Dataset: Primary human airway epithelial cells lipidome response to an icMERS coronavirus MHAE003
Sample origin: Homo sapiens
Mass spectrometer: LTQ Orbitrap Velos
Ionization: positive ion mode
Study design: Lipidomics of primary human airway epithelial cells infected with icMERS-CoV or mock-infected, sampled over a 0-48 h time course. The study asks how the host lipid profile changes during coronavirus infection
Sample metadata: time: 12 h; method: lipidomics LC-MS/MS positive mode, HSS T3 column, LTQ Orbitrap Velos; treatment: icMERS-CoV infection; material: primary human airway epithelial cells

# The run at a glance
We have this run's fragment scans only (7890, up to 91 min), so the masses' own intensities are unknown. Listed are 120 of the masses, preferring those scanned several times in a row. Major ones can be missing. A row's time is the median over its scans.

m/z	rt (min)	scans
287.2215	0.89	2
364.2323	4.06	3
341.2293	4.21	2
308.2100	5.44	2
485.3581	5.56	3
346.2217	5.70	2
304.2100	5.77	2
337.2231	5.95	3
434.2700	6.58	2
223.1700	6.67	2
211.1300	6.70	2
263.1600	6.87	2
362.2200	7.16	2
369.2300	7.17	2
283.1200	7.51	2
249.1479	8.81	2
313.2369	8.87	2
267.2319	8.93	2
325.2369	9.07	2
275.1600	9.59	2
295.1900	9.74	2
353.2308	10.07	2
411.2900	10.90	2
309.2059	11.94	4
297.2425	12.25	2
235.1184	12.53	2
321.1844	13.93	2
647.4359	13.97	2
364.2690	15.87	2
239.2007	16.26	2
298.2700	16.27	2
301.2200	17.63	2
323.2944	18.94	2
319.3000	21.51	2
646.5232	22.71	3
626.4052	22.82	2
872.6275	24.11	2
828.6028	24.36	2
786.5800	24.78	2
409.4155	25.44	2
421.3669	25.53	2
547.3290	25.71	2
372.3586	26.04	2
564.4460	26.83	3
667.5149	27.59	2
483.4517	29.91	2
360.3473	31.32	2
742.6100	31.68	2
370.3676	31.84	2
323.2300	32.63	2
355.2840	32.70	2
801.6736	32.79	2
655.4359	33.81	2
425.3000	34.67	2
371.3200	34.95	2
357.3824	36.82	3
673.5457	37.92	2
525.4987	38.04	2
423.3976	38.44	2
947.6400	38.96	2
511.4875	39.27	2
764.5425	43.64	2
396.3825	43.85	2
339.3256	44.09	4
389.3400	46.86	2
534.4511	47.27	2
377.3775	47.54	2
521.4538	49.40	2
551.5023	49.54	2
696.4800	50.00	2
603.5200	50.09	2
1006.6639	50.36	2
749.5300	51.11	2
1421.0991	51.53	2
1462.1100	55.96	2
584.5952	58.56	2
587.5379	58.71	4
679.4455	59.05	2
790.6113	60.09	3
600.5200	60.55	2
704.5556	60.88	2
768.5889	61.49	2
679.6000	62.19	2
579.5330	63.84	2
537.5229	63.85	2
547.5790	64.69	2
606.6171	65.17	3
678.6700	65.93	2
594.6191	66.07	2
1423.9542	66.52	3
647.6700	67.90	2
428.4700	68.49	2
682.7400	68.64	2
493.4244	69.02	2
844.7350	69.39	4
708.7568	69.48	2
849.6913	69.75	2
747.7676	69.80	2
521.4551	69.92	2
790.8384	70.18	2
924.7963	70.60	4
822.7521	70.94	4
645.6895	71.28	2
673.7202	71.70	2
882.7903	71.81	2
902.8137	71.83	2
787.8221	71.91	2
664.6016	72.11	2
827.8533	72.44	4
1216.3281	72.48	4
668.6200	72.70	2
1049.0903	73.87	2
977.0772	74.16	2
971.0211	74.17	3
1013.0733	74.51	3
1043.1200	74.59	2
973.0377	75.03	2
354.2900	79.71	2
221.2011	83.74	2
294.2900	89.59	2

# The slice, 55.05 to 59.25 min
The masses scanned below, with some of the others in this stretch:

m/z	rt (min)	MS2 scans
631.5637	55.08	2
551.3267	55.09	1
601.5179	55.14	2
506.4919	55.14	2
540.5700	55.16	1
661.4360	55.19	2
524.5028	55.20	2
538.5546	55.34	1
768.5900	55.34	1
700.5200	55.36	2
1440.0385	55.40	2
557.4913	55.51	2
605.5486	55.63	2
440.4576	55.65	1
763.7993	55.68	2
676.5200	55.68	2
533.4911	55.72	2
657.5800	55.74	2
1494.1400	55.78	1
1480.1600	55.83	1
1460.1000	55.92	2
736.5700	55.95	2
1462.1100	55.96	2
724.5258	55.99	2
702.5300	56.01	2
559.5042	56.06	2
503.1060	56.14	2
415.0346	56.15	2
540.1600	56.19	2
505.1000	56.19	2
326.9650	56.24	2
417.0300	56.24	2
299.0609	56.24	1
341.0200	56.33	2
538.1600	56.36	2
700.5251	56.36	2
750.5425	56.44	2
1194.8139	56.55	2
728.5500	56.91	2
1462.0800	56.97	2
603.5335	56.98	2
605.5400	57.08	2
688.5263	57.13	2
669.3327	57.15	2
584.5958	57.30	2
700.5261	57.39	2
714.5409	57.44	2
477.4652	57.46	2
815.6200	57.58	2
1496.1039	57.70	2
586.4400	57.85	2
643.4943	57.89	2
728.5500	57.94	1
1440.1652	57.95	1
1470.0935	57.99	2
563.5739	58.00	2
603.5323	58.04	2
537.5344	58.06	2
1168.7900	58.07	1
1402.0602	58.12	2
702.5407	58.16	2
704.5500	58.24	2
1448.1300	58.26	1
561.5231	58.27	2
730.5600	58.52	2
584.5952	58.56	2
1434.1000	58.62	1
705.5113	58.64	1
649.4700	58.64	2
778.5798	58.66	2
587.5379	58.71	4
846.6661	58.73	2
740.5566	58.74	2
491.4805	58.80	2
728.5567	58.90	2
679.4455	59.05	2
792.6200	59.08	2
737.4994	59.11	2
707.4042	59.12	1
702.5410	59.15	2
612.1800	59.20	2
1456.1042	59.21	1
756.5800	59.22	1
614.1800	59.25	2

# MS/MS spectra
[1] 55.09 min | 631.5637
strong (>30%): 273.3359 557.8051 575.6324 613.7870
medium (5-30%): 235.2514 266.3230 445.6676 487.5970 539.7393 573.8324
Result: Reads as inorganic or metal-containing ion. Estimated probability 0.65.

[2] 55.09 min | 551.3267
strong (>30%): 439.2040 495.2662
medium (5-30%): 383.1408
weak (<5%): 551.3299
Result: [M+H]+ of C34H47O4P; a weak lead is bis(2,4-ditert-butylphenyl) phenyl phosphate, CC(C)(C)c1ccc(OP(=O)(Oc2ccccc2)Oc2ccc(C(C)(C)C)cc2C(C)(C)C)c(C(C)(C)C)c1 or something close to it. Estimated probability 0.52. Likely class: Organic phosphoric acids and derivatives.
Chance of each structure for C34H47O4P [M+H]+:
bis(2,4-ditert-butylphenyl) phenyl phosphate, CC(C)(C)c1ccc(OP(=O)(Oc2ccccc2)Oc2ccc(C(C)(C)C)cc2C(C)(C)C)c(C(C)(C)C)c1: 0.34
something else: 0.66
Peak formulas, by exact mass:
383.1408 C22H24O4P+
439.2040 C26H32O4P+
495.2662 C30H40O4P+ (C4H8 lost)
551.3299 C34H48O4P+ (precursor)

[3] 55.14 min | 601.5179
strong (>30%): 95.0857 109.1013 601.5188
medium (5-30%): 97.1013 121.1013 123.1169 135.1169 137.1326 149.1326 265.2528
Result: Likely formula C39H70O5 ([M+H-H2O]+, ion C39H69O4+). Estimated probability 0.83.
Peak formulas, by exact mass:
95.0857 C7H11+
97.1013 C7H13+
109.1013 C8H13+
121.1013 C9H13+
123.1169 C9H15+
135.1169 C10H15+
137.1326 C10H17+
149.1326 C11H17+
265.2528 C18H33O+
601.5188 C39H69O4+ (precursor)

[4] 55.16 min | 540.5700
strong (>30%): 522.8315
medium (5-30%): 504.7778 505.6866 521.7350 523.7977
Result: Tentative composition C35H74NO2+.

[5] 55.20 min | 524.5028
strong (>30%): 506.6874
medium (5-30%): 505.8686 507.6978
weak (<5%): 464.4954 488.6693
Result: Reads as inorganic or metal-containing ion. Estimated probability 0.65.

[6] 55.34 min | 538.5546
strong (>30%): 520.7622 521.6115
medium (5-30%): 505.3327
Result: Tentative composition C35H72NO2+.

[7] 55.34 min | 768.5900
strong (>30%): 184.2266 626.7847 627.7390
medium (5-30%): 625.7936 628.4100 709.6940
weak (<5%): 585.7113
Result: Tentative composition C44H83NO7P+. This scan alone may not settle the call. Some main peaks are unassigned, so the spectrum may be mixed.

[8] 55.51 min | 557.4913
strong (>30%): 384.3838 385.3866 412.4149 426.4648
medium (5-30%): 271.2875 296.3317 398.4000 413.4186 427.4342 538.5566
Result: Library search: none. No confident formula.

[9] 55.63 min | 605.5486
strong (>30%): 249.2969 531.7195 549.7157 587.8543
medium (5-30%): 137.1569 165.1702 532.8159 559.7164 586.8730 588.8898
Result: Reads as inorganic or metal-containing ion. Estimated probability 0.65.

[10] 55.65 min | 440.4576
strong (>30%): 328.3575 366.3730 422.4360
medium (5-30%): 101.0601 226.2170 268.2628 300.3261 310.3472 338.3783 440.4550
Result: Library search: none. No confident formula. Fragments with one fitting formula: 101.0601 C5H9O2+.

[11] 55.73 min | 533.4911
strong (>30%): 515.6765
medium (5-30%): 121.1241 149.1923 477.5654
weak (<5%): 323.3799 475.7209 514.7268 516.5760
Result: The ion is C35H65O3+. This scan alone may not settle the call. Some main peaks are unassigned, so the spectrum may be mixed.

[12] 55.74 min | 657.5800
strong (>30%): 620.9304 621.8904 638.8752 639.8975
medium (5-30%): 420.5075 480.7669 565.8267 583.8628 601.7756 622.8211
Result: Reads as inorganic or metal-containing ion. Estimated probability 0.65.

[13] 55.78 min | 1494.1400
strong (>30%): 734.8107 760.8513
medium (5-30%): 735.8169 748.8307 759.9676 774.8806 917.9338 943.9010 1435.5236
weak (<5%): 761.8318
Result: Tentative composition C80H164N2NaO16P2+. Another ion of the same compound would help confirm this. Some main peaks are unassigned, so the spectrum may be mixed.

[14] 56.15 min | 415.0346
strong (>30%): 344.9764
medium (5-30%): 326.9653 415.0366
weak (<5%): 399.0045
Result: Reads as inorganic or metal-containing ion. This scan alone may not settle the call. Estimated probability 0.67.

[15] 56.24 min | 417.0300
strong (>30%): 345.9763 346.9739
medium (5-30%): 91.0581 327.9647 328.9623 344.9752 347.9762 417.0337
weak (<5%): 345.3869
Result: Reads as inorganic or metal-containing ion. Estimated probability 0.80.

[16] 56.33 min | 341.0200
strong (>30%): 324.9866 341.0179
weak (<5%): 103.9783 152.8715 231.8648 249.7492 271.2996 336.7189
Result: Reads as inorganic or metal-containing ion. Estimated probability 0.65.

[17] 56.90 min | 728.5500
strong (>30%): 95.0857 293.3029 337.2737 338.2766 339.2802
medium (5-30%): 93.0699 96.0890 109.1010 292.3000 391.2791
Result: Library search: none. No confident formula. Fragments with one fitting formula: 109.1010 C8H13+, 95.0857 C7H11+, 93.0699 C7H9+.

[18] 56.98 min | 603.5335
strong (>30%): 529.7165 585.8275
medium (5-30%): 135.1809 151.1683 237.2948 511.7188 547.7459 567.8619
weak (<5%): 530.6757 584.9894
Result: Tentative composition C39H71O4+.

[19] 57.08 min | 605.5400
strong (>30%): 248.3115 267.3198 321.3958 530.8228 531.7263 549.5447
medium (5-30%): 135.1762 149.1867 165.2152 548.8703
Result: Tentative composition C39H71O4+. The selected precursor is its M+2 isotope peak.

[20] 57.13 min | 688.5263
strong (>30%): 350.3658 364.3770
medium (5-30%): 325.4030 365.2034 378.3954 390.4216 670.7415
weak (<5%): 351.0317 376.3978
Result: The ion is C38H75NO7P+. This scan alone may not settle the call. Some main peaks are unassigned, so the spectrum may be mixed.

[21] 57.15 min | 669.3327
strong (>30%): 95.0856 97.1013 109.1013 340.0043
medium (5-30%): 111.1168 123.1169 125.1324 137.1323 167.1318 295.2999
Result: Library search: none. No confident formula. Fragments with one fitting formula: 137.1323 C10H17+, 125.1324 C9H17+, 123.1169 C9H15+, 111.1168 C8H15+, 109.1013 C8H13+, 97.1013 C7H13+, 95.0856 C7H11+.

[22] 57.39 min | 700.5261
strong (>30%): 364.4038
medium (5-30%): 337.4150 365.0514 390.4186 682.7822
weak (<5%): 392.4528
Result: Tentative composition C39H75NO7P+. This scan alone may not settle the call.

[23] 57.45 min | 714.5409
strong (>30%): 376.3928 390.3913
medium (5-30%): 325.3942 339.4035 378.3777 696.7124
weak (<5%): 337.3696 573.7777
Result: The ion is C40H77NO7P+. This scan alone may not settle the call. Some main peaks are unassigned, so the spectrum may be mixed.

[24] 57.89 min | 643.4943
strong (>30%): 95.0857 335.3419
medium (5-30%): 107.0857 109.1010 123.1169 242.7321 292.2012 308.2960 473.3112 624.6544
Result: Tentative composition C40H67O6+. This scan alone may not settle the call.

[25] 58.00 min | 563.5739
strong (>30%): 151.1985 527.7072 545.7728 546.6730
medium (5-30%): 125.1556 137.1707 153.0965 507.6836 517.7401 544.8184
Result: Reads as inorganic or metal-containing ion. Estimated probability 0.65.

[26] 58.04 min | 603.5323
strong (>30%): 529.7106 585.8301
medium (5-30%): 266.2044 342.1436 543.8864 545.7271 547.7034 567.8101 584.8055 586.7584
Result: Reads as inorganic or metal-containing ion. Estimated probability 0.65.

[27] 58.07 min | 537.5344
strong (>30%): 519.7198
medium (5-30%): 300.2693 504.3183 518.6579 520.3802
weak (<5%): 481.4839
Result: The ion is C34H69N2O2+. This scan alone may not settle the call. Some main peaks are unassigned, so the spectrum may be mixed.

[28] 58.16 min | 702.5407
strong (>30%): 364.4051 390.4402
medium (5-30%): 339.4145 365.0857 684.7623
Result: The ion is C39H77NO7P+. This scan alone may not settle the call.

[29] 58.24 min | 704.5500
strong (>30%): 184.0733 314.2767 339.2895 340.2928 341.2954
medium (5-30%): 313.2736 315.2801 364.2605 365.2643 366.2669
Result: Tentative composition C39H77NO7P+. The selected precursor is its M+2 isotope peak. Estimated probability 0.66.

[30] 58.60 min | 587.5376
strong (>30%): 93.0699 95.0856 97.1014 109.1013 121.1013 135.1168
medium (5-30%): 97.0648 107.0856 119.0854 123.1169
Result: Tentative composition C39H71O3+. Estimated probability 0.71.
Peak formulas, by exact mass:
93.0699 C7H9+
95.0856 C7H11+
97.0648 C6H9O+
97.1014 C7H13+
107.0856 C8H11+
109.1013 C8H13+
119.0854 C9H11+
121.1013 C9H13+
123.1169 C9H15+
135.1168 C10H15+

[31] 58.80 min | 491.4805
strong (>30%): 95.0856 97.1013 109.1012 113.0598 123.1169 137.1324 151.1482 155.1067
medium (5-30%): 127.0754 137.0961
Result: Likely formula C33H62O2 ([M+H]+, ion C33H63O2+). Estimated probability 0.79.
Chance of each structure for C33H62O2 [M+H]+:
CCCCCCCCCCCCCCCCCCCCCCCCCCCCC1=CC(C)OC1=O (in silico): 0.13
something else: 0.87
Peak formulas, by exact mass:
95.0856 C7H11+
97.1013 C7H13+
109.1012 C8H13+
113.0598 C6H9O2+
123.1169 C9H15+
127.0754 C7H11O2+
137.0961 C9H13O+
137.1324 C10H17+
151.1482 C11H19+
155.1067 C9H15O2+

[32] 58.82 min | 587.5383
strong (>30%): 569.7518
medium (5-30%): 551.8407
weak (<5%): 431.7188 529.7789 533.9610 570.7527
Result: Reads as inorganic or metal-containing ion. Estimated probability 0.65.

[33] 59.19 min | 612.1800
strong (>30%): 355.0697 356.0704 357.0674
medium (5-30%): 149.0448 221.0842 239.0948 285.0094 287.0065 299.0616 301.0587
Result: Reads as siloxane background ion. This scan alone may not settle the call. Estimated probability 0.88.

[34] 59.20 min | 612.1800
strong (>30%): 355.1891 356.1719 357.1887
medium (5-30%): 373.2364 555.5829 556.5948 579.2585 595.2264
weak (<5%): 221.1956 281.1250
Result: Reads as siloxane background ion. This scan alone may not settle the call. Estimated probability 0.91.

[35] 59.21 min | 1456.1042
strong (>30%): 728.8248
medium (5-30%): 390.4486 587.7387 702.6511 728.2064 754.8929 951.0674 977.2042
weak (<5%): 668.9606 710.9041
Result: Tentative composition C82H157N2O14P2+. Another ion of the same compound would help confirm this. Some main peaks are unassigned, so the spectrum may be mixed.

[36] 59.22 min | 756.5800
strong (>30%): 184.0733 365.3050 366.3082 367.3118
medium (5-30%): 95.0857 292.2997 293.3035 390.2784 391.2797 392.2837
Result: Tentative composition C43H81NO7P+. The selected precursor is its M+2 isotope peak. Estimated probability 0.52.

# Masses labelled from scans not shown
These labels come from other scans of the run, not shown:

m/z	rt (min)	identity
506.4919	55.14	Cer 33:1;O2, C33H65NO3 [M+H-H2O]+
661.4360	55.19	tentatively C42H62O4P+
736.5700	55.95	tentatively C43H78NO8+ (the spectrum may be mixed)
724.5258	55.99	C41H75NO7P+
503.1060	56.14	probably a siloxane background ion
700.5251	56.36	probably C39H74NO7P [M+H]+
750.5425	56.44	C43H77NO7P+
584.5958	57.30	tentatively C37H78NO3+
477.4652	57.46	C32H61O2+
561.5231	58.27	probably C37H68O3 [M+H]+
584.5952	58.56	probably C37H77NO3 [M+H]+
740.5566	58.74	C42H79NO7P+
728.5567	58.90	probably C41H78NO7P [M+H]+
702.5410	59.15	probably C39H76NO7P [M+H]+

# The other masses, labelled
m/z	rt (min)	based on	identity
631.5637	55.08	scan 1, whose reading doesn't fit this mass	not assigned
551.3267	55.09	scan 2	tentatively bis(2,4-ditert-butylphenyl) phenyl phosphate or an isomer, C34H47O4P [M+H]+, usually a lab contaminant
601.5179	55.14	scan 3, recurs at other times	probably C39H70O5 [M+H-H2O]+ (perhaps background, or a peak's tail)
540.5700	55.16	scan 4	tentatively C35H74NO2+
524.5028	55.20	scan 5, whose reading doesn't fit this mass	not assigned
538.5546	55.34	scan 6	tentatively C35H72NO2+
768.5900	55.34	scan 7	tentatively C44H83NO7P+ (the spectrum may be mixed)
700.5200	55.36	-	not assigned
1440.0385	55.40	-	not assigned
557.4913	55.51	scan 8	not assigned
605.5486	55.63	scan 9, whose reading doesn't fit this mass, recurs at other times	not assigned (perhaps background, or a peak's tail)
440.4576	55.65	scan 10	not assigned
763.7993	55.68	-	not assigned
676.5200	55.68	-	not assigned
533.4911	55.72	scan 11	probably C35H65O3+ (the spectrum may be mixed)
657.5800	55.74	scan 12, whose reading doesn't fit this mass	not assigned
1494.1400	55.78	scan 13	tentatively C80H164N2NaO16P2+ (the spectrum may be mixed)
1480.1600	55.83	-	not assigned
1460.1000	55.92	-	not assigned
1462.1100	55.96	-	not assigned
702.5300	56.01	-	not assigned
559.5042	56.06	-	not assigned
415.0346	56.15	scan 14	probably an inorganic or metal-containing ion
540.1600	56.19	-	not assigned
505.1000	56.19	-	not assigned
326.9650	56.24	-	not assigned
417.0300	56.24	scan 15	probably an inorganic or metal-containing ion
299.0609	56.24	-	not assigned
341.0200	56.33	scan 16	probably an inorganic or metal-containing ion
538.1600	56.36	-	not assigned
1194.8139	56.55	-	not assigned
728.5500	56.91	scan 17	not assigned
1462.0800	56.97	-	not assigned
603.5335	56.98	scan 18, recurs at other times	tentatively C39H71O4+ (perhaps background, or a peak's tail)
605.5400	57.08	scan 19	perhaps an isotope peak of C39H71O4+
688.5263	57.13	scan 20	probably C38H75NO7P+ (the spectrum may be mixed)
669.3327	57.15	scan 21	not assigned
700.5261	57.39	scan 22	tentatively C39H75NO7P+
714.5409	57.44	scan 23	probably C40H77NO7P+ (the spectrum may be mixed)
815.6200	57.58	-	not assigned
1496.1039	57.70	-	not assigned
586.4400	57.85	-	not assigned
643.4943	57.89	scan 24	tentatively C40H67O6+
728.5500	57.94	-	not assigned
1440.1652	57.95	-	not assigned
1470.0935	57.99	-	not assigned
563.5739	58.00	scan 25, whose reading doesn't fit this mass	not assigned
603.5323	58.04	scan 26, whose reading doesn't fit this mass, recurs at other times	not assigned (perhaps background, or a peak's tail)
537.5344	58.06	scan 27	probably C34H69N2O2+ (the spectrum may be mixed)
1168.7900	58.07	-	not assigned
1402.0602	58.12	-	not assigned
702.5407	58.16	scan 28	probably C39H77NO7P+
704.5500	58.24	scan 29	perhaps an isotope peak of C39H77NO7P+
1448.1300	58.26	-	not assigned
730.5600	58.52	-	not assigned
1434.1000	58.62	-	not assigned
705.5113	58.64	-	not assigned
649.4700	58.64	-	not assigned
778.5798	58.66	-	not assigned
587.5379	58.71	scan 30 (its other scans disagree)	tentatively C39H71O3+
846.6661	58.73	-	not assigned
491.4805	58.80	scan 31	probably C33H62O2 [M+H]+
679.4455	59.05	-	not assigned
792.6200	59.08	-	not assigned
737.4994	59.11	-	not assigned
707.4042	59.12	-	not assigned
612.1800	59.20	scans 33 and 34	probably a siloxane background ion
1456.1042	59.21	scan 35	tentatively C82H157N2O14P2+ (the spectrum may be mixed)
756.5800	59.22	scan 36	perhaps an isotope peak of C43H81NO7P+
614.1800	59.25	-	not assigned